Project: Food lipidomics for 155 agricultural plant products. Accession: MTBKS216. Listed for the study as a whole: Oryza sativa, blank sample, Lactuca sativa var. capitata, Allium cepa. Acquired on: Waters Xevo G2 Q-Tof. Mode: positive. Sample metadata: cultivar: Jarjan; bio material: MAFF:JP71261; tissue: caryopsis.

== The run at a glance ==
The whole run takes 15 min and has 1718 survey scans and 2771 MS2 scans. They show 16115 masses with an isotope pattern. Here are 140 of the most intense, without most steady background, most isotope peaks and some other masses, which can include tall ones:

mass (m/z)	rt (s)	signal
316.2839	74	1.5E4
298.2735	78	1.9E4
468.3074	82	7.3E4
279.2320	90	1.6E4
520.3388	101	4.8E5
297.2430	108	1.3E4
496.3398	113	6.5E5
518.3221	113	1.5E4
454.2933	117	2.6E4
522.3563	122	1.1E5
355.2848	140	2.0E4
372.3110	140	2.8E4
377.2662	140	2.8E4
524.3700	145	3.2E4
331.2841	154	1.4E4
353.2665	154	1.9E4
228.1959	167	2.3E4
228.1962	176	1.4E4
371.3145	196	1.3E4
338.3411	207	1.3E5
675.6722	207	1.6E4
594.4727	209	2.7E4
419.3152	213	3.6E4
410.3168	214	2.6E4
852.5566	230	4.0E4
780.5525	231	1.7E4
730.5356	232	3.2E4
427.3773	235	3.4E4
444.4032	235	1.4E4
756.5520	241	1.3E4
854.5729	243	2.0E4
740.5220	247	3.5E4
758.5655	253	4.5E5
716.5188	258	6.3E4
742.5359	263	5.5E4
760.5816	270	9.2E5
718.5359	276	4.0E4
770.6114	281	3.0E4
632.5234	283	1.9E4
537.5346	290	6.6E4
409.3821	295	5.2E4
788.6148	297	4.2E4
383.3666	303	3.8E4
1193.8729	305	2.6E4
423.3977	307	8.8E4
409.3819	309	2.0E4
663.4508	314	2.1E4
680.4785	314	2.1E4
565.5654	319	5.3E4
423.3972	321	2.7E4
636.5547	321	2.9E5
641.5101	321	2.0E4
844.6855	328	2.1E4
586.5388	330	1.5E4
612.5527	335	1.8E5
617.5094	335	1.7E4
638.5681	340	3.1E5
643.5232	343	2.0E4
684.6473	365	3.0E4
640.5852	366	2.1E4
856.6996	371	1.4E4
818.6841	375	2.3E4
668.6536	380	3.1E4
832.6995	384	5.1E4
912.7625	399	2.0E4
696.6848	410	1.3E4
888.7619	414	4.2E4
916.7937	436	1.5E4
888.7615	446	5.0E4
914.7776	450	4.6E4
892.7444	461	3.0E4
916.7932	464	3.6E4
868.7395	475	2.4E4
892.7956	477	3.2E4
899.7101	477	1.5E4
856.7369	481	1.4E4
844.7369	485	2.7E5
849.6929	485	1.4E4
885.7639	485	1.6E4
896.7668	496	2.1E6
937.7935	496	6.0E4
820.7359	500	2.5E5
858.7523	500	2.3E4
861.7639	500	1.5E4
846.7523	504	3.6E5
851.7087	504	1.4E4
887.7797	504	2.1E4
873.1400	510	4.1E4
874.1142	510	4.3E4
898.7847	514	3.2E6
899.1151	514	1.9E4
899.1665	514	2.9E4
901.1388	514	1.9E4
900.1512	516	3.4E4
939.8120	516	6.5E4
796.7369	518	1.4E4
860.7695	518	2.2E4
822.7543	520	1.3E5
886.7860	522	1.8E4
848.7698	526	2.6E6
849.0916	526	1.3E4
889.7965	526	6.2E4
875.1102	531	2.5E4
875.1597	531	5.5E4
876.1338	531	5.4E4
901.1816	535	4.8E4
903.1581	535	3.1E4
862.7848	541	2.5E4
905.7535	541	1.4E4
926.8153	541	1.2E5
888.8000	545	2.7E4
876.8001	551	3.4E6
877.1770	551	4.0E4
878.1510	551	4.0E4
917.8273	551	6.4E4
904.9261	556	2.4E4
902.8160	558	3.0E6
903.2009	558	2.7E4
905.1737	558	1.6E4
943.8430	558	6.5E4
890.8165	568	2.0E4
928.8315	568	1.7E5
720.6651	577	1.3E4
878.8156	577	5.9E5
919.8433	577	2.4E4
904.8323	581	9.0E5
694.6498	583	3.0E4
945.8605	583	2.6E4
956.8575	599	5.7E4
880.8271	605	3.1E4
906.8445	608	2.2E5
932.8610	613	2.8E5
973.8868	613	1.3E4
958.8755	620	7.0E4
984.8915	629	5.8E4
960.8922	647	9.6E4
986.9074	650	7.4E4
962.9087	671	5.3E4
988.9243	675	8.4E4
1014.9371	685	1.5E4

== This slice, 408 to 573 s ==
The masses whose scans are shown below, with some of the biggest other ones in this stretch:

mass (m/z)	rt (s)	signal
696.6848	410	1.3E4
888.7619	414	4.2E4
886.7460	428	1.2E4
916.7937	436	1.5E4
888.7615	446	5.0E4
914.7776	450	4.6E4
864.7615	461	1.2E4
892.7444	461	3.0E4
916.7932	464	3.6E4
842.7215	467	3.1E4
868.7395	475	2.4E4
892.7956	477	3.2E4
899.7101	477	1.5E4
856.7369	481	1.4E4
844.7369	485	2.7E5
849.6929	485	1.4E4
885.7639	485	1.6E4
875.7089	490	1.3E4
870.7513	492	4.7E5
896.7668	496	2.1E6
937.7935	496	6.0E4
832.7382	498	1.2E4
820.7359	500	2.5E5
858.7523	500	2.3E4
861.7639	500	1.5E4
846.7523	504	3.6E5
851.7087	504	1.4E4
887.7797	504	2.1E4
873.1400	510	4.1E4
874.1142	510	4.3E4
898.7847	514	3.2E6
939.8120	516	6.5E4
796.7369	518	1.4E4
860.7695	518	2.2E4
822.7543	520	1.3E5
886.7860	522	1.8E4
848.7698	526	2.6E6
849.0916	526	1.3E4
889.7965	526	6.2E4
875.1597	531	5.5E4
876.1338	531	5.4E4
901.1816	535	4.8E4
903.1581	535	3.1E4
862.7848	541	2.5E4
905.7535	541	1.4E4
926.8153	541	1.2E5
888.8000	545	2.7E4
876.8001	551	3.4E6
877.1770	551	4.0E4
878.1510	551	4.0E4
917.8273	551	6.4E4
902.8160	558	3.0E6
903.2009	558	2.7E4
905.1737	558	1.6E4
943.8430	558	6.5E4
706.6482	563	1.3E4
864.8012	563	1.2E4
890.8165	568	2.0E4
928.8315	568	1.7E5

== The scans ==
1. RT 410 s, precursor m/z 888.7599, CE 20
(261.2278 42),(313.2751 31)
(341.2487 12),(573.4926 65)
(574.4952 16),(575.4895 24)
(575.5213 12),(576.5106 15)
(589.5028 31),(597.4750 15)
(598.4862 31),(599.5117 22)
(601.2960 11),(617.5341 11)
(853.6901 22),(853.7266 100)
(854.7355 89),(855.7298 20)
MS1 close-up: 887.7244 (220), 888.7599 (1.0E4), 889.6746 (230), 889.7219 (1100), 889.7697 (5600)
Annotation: Best ion formula, uncertain: C55H102NO7+. Estimated probability 0.53.
Peak formulas, by exact mass: m/z 854.7355 C55H98O6+•; m/z 853.7266 C55H97O6+; m/z 617.5341 C36H73O7+; m/z 597.4750 C35H65O7+; m/z 589.5028 C34H69O7+; m/z 576.5106 C37H68O4+•; m/z 575.5213 C34H71O6+; m/z 575.4895 C33H67O7+; m/z 341.2487 C23H33O2+; m/z 313.2751 C19H37O3+

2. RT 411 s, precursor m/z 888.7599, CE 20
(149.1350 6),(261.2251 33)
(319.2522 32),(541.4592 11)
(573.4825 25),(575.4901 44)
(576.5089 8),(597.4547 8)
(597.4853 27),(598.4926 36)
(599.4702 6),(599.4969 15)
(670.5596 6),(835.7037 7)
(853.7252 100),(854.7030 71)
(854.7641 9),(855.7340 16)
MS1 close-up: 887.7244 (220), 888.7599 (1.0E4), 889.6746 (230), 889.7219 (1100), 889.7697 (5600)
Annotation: Best ion formula, uncertain: C55H102NO7+. A better scan would help confirm this. Estimated probability 0.79.
Peak formulas, by exact mass: m/z 855.7340 C54H97NO6+•; m/z 853.7252 C55H97O6+; m/z 670.5596 C39H76NO7+; m/z 598.4926 C39H66O4+•; m/z 575.4901 C33H67O7+; m/z 541.4592 C36H61O3+; m/z 319.2522 C20H33NO2+•

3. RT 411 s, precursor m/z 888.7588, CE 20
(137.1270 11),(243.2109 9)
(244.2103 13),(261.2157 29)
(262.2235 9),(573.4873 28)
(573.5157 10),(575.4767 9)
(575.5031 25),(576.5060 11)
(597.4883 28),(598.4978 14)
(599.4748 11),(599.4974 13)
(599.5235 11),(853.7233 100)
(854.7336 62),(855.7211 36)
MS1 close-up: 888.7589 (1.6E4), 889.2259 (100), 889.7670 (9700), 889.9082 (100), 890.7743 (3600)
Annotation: Best ion formula, uncertain: C55H102NO7+.
Peak formulas, by exact mass: m/z 854.7336 C55H98O6+•; m/z 853.7233 C55H97O6+; m/z 599.5235 C36H71O6+; m/z 598.4978 C39H66O4+•; m/z 575.5031 C37H67O4+; m/z 573.4873 C37H65O4+; m/z 243.2109 C18H27+

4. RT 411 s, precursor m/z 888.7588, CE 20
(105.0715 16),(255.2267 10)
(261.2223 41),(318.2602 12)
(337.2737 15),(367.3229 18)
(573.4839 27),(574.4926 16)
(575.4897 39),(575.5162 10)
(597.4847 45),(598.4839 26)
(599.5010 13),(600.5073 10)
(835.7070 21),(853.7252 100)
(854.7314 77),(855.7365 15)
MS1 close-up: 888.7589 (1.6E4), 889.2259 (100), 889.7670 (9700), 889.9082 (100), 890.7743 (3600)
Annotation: Best ion formula, uncertain: C55H102NO7+.
Peak formulas, by exact mass: m/z 854.7314 C55H98O6+•; m/z 853.7252 C55H97O6+; m/z 600.5073 C39H68O4+•; m/z 599.5010 C39H67O4+; m/z 575.4897 C33H67O7+; m/z 574.4926 C37H66O4+•; m/z 573.4839 C37H65O4+; m/z 337.2737 C21H37O3+; m/z 261.2223 C18H29O+

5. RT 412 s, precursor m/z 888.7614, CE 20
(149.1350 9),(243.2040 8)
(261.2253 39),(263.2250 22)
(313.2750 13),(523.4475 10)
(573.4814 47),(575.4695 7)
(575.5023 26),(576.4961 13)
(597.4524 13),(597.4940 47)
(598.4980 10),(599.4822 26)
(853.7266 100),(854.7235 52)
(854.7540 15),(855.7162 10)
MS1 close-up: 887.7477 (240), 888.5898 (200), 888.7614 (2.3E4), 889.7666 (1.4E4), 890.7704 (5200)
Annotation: Best ion formula, uncertain: C55H102NO7+. Estimated probability 0.79. Likely class: Glycerolipids.
Peak formulas, by exact mass: m/z 854.7235 C54H96NO6+; m/z 853.7266 C55H97O6+; m/z 575.5023 C37H67O4+; m/z 575.4695 C36H63O5+; m/z 313.2750 C19H37O3+; m/z 263.2250 C17H29NO+•

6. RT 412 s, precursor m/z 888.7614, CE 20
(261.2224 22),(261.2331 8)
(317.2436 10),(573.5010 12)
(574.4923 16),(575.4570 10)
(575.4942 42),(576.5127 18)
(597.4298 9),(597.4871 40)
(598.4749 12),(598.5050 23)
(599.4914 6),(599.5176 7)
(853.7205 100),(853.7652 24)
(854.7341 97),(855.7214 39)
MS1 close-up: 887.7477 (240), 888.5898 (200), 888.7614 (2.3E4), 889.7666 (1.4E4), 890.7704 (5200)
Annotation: Best ion formula, uncertain: C55H102NO7+. A better scan would help confirm this.

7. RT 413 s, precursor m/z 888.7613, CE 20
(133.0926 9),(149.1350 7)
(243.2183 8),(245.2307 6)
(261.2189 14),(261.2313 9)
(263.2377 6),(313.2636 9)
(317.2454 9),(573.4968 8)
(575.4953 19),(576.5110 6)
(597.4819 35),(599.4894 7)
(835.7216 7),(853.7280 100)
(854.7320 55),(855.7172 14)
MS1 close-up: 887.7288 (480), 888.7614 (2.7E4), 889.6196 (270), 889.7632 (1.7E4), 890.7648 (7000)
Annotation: Best ion formula, uncertain: C55H102NO7+.
Peak formulas, by exact mass: m/z 854.7320 C55H98O6+•; m/z 853.7280 C55H97O6+; m/z 835.7216 C55H95O5+; m/z 575.4953 C36H65NO4+•; m/z 317.2454 C21H33O2+; m/z 263.2377 C18H31O+

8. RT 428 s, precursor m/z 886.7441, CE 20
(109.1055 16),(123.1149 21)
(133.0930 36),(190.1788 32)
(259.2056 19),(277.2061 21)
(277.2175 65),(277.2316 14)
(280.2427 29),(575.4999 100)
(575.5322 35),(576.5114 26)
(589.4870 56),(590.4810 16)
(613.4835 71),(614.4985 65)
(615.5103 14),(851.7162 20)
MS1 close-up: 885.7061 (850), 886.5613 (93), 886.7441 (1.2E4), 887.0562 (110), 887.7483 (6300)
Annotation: Best ion formula, uncertain: C53H101NNaO7+. This ion alone may not settle the call. Estimated probability 0.79.
Peak formulas, by exact mass: m/z 613.4835 C37H66NaO5+; m/z 590.4810 C36H64NO5+; m/z 589.4870 C37H65O5+; m/z 277.2175 C18H29O2+; m/z 259.2056 C18H27O+; m/z 190.1788 C10H24NO2+

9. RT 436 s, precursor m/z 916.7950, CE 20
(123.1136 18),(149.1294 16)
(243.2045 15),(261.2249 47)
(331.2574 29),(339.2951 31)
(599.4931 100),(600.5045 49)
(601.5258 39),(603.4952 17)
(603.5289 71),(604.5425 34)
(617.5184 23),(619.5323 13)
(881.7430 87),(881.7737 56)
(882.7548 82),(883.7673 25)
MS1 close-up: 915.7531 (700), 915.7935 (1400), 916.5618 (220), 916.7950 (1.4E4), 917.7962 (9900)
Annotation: Composition C57H106NO7+; not identified further.

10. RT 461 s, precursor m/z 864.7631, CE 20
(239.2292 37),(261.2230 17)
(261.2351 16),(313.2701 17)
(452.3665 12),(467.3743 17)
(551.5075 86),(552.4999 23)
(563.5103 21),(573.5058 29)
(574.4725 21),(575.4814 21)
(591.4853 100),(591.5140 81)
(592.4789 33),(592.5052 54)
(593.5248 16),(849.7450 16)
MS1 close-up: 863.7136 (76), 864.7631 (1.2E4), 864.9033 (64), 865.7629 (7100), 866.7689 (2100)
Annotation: Composition C53H102NO7+; not identified further. Estimated probability 0.96. Likely class: Glycerolipids. A better scan would help confirm this.
Peak formulas, by exact mass: m/z 849.7450 C52H99NO7+•; m/z 592.5052 C37H68O5+•; m/z 591.4853 C36H65NO5+•; m/z 573.5058 C34H69O6+; m/z 552.4999 C34H66NO4+; m/z 551.5075 C35H67O4+; m/z 467.3743 C28H51O5+; m/z 452.3665 C31H48O2+•; m/z 261.2230 C18H29O+

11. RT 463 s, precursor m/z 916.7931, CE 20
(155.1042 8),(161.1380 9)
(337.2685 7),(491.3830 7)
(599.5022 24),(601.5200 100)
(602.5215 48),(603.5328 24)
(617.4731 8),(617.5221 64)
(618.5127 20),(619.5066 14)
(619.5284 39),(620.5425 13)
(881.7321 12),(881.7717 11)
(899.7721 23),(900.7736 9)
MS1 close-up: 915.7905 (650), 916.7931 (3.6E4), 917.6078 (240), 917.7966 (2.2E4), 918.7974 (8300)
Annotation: Best ion formula, uncertain: C57H106NO7+. Estimated probability 0.90. Likely class: Glycerolipids. A better scan would help confirm this.
Peak formulas, by exact mass: m/z 899.7721 C57H103O7+; m/z 620.5425 C35H74NO7+; m/z 619.5284 C39H71O5+; m/z 618.5127 C38H68NO5+; m/z 617.4731 C38H65O6+; m/z 603.5328 C39H71O4+; m/z 601.5200 C39H69O4+; m/z 599.5022 C39H67O4+

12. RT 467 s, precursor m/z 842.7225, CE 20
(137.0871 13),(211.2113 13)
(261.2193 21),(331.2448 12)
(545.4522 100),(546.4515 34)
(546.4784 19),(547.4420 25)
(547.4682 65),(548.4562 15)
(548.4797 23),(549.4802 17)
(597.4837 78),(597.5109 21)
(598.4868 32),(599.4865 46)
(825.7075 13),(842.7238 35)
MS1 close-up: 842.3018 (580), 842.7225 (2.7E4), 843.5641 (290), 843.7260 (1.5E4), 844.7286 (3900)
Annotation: Composition C53H96NO6+; not identified further. Estimated probability 0.97. Likely class: Glycerolipids.
Peak formulas, by exact mass: m/z 842.7238 C53H96NO6+ (precursor); m/z 599.4865 C38H65NO4+•; m/z 597.5109 C36H69O6+; m/z 597.4837 C39H65O4+; m/z 548.4797 C35H64O4+•; m/z 547.4682 C35H63O4+; m/z 546.4515 C34H60NO4+; m/z 261.2193 C18H29O+

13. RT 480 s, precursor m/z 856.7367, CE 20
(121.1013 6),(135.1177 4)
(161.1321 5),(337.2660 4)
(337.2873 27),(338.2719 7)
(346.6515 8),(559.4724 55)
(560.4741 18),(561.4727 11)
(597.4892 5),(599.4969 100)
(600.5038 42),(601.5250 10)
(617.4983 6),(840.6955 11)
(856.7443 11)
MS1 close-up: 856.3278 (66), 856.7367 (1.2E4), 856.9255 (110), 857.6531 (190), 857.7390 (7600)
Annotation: Composition C54H98NO6+; not identified further. A better scan would help confirm this.

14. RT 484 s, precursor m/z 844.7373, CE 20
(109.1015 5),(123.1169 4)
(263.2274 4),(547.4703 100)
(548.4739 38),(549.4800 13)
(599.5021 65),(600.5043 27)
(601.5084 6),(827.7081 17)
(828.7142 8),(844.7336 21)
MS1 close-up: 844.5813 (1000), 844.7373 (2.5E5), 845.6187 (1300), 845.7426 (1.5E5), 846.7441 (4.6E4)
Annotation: triacylglycerol; TG 50:4; C53H94O6; [M+NH4]+.
Peak formulas, by exact mass: m/z 844.7336 C53H98NO6+ (precursor); m/z 827.7081 C53H95O6+; m/z 599.5021 C39H67O4+; m/z 547.4703 C35H63O4+; m/z 123.1169 C9H15+; m/z 109.1015 C8H13+

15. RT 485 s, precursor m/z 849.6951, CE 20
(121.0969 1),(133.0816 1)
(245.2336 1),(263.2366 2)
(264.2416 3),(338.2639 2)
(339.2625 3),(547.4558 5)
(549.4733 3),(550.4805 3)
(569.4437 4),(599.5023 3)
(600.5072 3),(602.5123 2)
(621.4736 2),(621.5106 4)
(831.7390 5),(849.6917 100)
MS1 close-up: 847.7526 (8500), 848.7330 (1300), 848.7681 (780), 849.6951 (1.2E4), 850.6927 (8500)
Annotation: Elutes with scan 14, and together they fit one molecule, C53H94O6, as [M+NH4]+ there and [M+Na]+ here. The ion is then C53H94NaO6+.

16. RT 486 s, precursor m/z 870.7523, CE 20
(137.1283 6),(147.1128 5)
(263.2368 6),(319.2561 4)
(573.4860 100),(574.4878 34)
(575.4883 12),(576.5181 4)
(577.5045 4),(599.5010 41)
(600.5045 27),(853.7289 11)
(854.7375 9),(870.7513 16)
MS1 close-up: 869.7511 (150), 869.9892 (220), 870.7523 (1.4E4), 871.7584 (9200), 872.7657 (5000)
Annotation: [M+NH4]+ of TG 52:5, C55H96O6 (rule-based lipid annotation).
Peak formulas, by exact mass: m/z 870.7513 C55H100NO6+ (precursor); m/z 853.7289 C55H97O6+; m/z 599.5010 C39H67O4+; m/z 576.5181 C33H70NO6+; m/z 573.4860 C37H65O4+; m/z 263.2368 C18H31O+

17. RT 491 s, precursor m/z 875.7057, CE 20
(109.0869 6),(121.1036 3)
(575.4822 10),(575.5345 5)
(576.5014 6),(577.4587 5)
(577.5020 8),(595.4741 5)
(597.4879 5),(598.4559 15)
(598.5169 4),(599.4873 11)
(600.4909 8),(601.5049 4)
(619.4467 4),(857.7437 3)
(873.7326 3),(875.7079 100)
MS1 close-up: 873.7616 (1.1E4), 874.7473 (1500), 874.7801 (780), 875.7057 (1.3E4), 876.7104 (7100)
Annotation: Appears at about the same time as scan 16, and together they fit one molecule, C55H96O6, as [M+NH4]+ there and [M+Na]+ here. The ion is then C55H96NaO6+.
Peak formulas, by exact mass: m/z 875.7079 C55H96NaO6+ (precursor); m/z 600.4909 C40H65NaO2+•; m/z 577.5020 C40H65O2+; m/z 575.5345 C36H72NaO3+

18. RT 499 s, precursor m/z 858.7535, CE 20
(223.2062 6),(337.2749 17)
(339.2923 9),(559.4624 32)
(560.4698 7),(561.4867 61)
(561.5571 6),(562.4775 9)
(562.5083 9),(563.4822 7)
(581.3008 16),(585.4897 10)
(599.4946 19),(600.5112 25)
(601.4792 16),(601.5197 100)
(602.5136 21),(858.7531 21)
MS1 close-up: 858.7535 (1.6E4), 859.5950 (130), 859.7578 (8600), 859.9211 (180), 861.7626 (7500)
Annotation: Composition C54H100NO6+; not identified further. Estimated probability 0.98. Likely class: Glycerolipids.
Peak formulas, by exact mass: m/z 858.7531 C54H100NO6+ (precursor); m/z 602.5136 C38H68NO4+; m/z 601.5197 C39H69O4+; m/z 601.4792 C38H65O5+; m/z 600.5112 C39H68O4+•; m/z 599.4946 C38H65NO4+•; m/z 585.4897 C38H65O4+; m/z 562.5083 C32H68NO6+; m/z 561.5571 C38H73O2+; m/z 561.4867 C36H65O4+; m/z 560.4698 C35H62NO4+; m/z 559.4624 C35H61NO4+•; m/z 337.2749 C21H37O3+; m/z 223.2062 C15H27O+

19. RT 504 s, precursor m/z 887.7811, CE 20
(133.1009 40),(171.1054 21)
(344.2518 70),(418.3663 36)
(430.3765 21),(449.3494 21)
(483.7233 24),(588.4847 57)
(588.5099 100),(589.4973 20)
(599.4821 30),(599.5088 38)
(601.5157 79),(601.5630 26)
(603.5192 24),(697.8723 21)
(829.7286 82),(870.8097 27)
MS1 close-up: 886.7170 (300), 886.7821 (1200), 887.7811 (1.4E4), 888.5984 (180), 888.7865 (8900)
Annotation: Composition C55H103N2O6+; not identified further. This ion alone may not settle the call. Estimated probability 0.97.
Peak formulas, by exact mass: m/z 829.7286 C53H97O6+; m/z 589.4973 C36H65N2O4+; m/z 588.4847 C36H64N2O4+•; m/z 418.3663 C27H48NO2+; m/z 344.2518 C26H32+•; m/z 171.1054 C12H13N+•; m/z 133.1009 C10H13+

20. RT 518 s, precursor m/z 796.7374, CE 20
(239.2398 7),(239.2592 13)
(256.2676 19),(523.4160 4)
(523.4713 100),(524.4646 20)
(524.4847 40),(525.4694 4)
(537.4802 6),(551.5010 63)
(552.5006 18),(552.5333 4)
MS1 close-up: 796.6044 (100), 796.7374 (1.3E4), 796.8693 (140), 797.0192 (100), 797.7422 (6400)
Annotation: Composition C49H98NO6+; not identified further. Estimated probability 0.99. Likely class: Glycerolipids.
Peak formulas, by exact mass: m/z 552.5333 C35H70NO3+; m/z 552.5006 C34H66NO4+; m/z 551.5010 C35H67O4+; m/z 524.4646 C32H62NO4+; m/z 523.4713 C33H63O4+

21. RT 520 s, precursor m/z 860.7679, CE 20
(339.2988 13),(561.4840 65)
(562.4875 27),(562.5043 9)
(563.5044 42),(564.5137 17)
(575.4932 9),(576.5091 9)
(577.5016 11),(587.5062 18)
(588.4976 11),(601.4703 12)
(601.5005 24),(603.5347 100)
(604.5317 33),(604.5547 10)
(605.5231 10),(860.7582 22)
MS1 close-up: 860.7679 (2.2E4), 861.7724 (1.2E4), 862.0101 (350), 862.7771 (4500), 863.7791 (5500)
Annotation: Composition C54H102NO6+; not identified further. Estimated probability 0.93. Likely class: Glycerolipids.
Peak formulas, by exact mass: m/z 604.5547 C35H74NO6+; m/z 604.5317 C38H70NO4+; m/z 603.5347 C39H71O4+; m/z 588.4976 C37H66NO4+; m/z 587.5062 C38H67O4+; m/z 563.5044 C36H67O4+; m/z 562.5043 C32H68NO6+; m/z 561.4840 C36H65O4+

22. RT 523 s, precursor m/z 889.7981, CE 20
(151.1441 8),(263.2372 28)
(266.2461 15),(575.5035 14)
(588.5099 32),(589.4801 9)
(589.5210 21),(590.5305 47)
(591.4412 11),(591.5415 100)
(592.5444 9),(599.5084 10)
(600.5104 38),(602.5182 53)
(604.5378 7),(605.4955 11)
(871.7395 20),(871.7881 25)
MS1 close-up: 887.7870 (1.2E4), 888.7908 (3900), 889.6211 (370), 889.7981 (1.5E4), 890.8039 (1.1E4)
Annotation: Composition C55H105N2O6+; not identified further. This ion alone may not settle the call. Estimated probability 0.95.
Peak formulas, by exact mass: m/z 871.7881 C55H103N2O5+; m/z 602.5182 C38H68NO4+; m/z 591.5415 C37H71N2O3+; m/z 590.5305 C38H70O4+•; m/z 589.5210 C38H69O4+; m/z 589.4801 C37H65O5+; m/z 266.2461 C17H32NO+; m/z 263.2372 C18H31O+

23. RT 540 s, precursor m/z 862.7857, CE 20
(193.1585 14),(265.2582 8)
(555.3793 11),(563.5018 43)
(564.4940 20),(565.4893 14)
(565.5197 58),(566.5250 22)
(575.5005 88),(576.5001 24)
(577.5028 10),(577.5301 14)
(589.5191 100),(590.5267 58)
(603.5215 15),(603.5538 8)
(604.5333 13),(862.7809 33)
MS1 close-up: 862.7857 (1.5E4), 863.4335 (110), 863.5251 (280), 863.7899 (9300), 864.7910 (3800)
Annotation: Composition C54H104NO6+; not identified further. Estimated probability 0.99. Likely class: Glycerolipids.
Peak formulas, by exact mass: m/z 862.7809 C54H104NO6+ (precursor); m/z 604.5333 C38H70NO4+; m/z 603.5538 C36H75O6+; m/z 603.5215 C38H69NO4+•; m/z 590.5267 C38H70O4+•; m/z 589.5191 C38H69O4+; m/z 576.5001 C36H66NO4+; m/z 575.5005 C37H67O4+; m/z 565.5197 C36H69O4+; m/z 563.5018 C36H67O4+; m/z 193.1585 C13H21O+

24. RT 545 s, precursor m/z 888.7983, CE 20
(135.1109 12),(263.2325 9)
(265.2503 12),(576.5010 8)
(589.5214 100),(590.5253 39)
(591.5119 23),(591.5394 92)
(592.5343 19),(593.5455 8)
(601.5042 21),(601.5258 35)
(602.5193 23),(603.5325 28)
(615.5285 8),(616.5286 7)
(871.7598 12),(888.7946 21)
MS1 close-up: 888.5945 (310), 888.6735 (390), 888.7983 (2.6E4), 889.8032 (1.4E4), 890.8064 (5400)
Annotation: Composition C56H106NO6+; not identified further. Estimated probability 1.00. Likely class: Glycerolipids.
Peak formulas, by exact mass: m/z 888.7946 C56H106NO6+ (precursor); m/z 616.5286 C39H70NO4+; m/z 603.5325 C39H71O4+; m/z 601.5042 C38H67NO4+•; m/z 592.5343 C37H70NO4+; m/z 591.5394 C38H71O4+; m/z 589.5214 C38H69O4+; m/z 576.5010 C36H66NO4+

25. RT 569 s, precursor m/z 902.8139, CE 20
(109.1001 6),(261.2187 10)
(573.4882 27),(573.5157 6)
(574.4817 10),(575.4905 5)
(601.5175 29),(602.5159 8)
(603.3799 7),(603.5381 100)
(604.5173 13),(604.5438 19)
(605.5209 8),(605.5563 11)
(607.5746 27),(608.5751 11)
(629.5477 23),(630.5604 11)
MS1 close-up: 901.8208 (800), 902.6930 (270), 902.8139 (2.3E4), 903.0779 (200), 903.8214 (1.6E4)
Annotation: Lipid: TG 54:3 (C57H104O6, [M+NH4]+).
Peak formulas, by exact mass: m/z 630.5604 C41H74O4+•; m/z 629.5477 C41H73O4+; m/z 603.5381 C39H71O4+; m/z 602.5159 C38H68NO4+; m/z 601.5175 C39H69O4+; m/z 574.4817 C36H64NO4+; m/z 573.4882 C37H65O4+; m/z 109.1001 C8H13+

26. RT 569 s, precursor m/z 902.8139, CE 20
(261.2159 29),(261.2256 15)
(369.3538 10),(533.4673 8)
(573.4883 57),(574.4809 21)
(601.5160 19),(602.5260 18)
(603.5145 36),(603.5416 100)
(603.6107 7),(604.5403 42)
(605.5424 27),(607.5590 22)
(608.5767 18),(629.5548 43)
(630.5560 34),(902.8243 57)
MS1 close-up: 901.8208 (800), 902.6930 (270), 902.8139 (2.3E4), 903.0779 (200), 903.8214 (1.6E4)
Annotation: Composition C57H108NO6+; not identified further. Estimated probability 0.97. Likely class: Glycerolipids.
Peak formulas, by exact mass: m/z 902.8243 C57H108NO6+ (precursor); m/z 630.5560 C41H74O4+•; m/z 629.5548 C41H73O4+; m/z 605.5424 C38H71NO4+•; m/z 604.5403 C39H72O4+•; m/z 603.6107 C41H79O2+; m/z 602.5260 C39H70O4+•; m/z 601.5160 C39H69O4+; m/z 574.4809 C36H64NO4+; m/z 573.4883 C37H65O4+; m/z 369.3538 C27H45+

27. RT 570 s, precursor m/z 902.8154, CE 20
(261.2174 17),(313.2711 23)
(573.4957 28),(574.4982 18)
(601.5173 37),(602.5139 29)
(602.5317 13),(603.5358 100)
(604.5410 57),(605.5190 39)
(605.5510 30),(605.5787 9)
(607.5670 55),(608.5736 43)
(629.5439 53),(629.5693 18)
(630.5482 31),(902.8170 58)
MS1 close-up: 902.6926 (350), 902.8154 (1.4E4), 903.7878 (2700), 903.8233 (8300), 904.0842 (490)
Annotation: Composition C57H108NO6+; not identified further. Estimated probability 0.98. Likely class: Glycerolipids.
Peak formulas, by exact mass: m/z 902.8170 C57H108NO6+ (precursor); m/z 630.5482 C40H72NO4+; m/z 629.5693 C38H77O6+; m/z 607.5670 C39H75O4+; m/z 605.5510 C39H73O4+; m/z 604.5410 C39H72O4+•; m/z 603.5358 C39H71O4+; m/z 602.5317 C35H72NO6+; m/z 602.5139 C38H68NO4+; m/z 601.5173 C39H69O4+; m/z 574.4982 C37H66O4+•

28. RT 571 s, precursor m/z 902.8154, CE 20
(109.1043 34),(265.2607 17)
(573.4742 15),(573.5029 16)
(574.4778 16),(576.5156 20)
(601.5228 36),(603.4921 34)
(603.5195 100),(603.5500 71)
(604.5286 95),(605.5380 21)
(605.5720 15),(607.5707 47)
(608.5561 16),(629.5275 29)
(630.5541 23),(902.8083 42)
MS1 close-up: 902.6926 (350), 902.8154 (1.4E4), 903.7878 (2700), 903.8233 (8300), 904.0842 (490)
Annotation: Composition C57H108NO6+; not identified further. Estimated probability 0.95. Likely class: Glycerolipids.
Peak formulas, by exact mass: m/z 902.8083 C57H108NO6+ (precursor); m/z 630.5541 C41H74O4+•; m/z 607.5707 C39H75O4+; m/z 605.5380 C38H71NO4+•; m/z 604.5286 C38H70NO4+; m/z 603.5195 C38H69NO4+•; m/z 601.5228 C39H69O4+; m/z 576.5156 C33H70NO6+; m/z 573.4742 C36H63NO4+•

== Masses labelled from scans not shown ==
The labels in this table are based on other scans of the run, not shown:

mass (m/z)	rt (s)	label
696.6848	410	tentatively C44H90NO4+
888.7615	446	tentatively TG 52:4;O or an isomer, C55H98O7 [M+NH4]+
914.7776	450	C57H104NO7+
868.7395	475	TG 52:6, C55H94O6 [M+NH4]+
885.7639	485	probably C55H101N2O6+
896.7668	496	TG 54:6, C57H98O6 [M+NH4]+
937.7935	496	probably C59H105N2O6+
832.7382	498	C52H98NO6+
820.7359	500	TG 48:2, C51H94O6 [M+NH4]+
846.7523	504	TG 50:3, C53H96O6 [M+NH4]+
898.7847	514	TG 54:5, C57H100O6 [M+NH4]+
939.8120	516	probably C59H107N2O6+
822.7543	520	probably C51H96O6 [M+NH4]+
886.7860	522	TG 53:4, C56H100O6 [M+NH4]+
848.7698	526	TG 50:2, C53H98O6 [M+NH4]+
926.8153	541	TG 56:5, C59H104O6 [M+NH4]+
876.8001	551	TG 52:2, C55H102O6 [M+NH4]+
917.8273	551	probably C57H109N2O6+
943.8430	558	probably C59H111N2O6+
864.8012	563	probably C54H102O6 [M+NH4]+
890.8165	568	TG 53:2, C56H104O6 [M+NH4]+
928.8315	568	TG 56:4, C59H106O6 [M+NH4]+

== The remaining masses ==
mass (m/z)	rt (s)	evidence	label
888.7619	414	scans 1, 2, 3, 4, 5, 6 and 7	tentatively C55H102NO7+
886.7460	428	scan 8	tentatively C53H101NNaO7+
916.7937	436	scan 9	probably C57H106NO7+
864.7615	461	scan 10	probably C53H102NO7+
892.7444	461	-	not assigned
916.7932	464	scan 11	tentatively C57H106NO7+
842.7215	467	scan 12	C53H96NO6+
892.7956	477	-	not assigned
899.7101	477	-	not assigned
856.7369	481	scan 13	probably C54H98NO6+
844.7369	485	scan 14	TG 50:4, C53H94O6 [M+NH4]+
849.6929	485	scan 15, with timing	probably [M+Na]+ of the molecule that gives 844.7369 (TG 50:4)
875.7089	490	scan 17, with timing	probably [M+Na]+ of the molecule that gives 870.7513 (TG 52:5)
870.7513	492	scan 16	TG 52:5, C55H96O6 [M+NH4]+
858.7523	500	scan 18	C54H100NO6+
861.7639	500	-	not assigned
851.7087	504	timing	probably [M+Na]+ of the molecule that gives 846.7523 (TG 50:3)
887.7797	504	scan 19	probably C55H103N2O6+
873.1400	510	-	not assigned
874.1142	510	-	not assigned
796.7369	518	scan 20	C49H98NO6+
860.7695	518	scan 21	C54H102NO6+
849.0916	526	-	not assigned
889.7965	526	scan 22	probably C55H105N2O6+
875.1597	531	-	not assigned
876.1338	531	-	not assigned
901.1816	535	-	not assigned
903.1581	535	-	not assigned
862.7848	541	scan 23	C54H104NO6+
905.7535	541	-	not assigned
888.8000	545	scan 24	C56H106NO6+
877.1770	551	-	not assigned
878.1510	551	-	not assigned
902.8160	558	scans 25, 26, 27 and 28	TG 54:3, C57H104O6 [M+NH4]+
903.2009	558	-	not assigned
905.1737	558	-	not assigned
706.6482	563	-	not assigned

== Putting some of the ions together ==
- At 485 s, 2 masses probably come from one molecule, TG 50:4 (C53H94O6): 844.7369 [M+NH4]+ and 849.6929 [M+Na]+.
- At 492 s, 2 masses probably come from one molecule, TG 52:5 (C55H96O6): 870.7513 [M+NH4]+ and 875.7089 [M+Na]+.
- At 504 s, 2 masses probably come from one molecule, TG 50:3 (C53H96O6): 846.7523 [M+NH4]+ and 851.7087 [M+Na]+.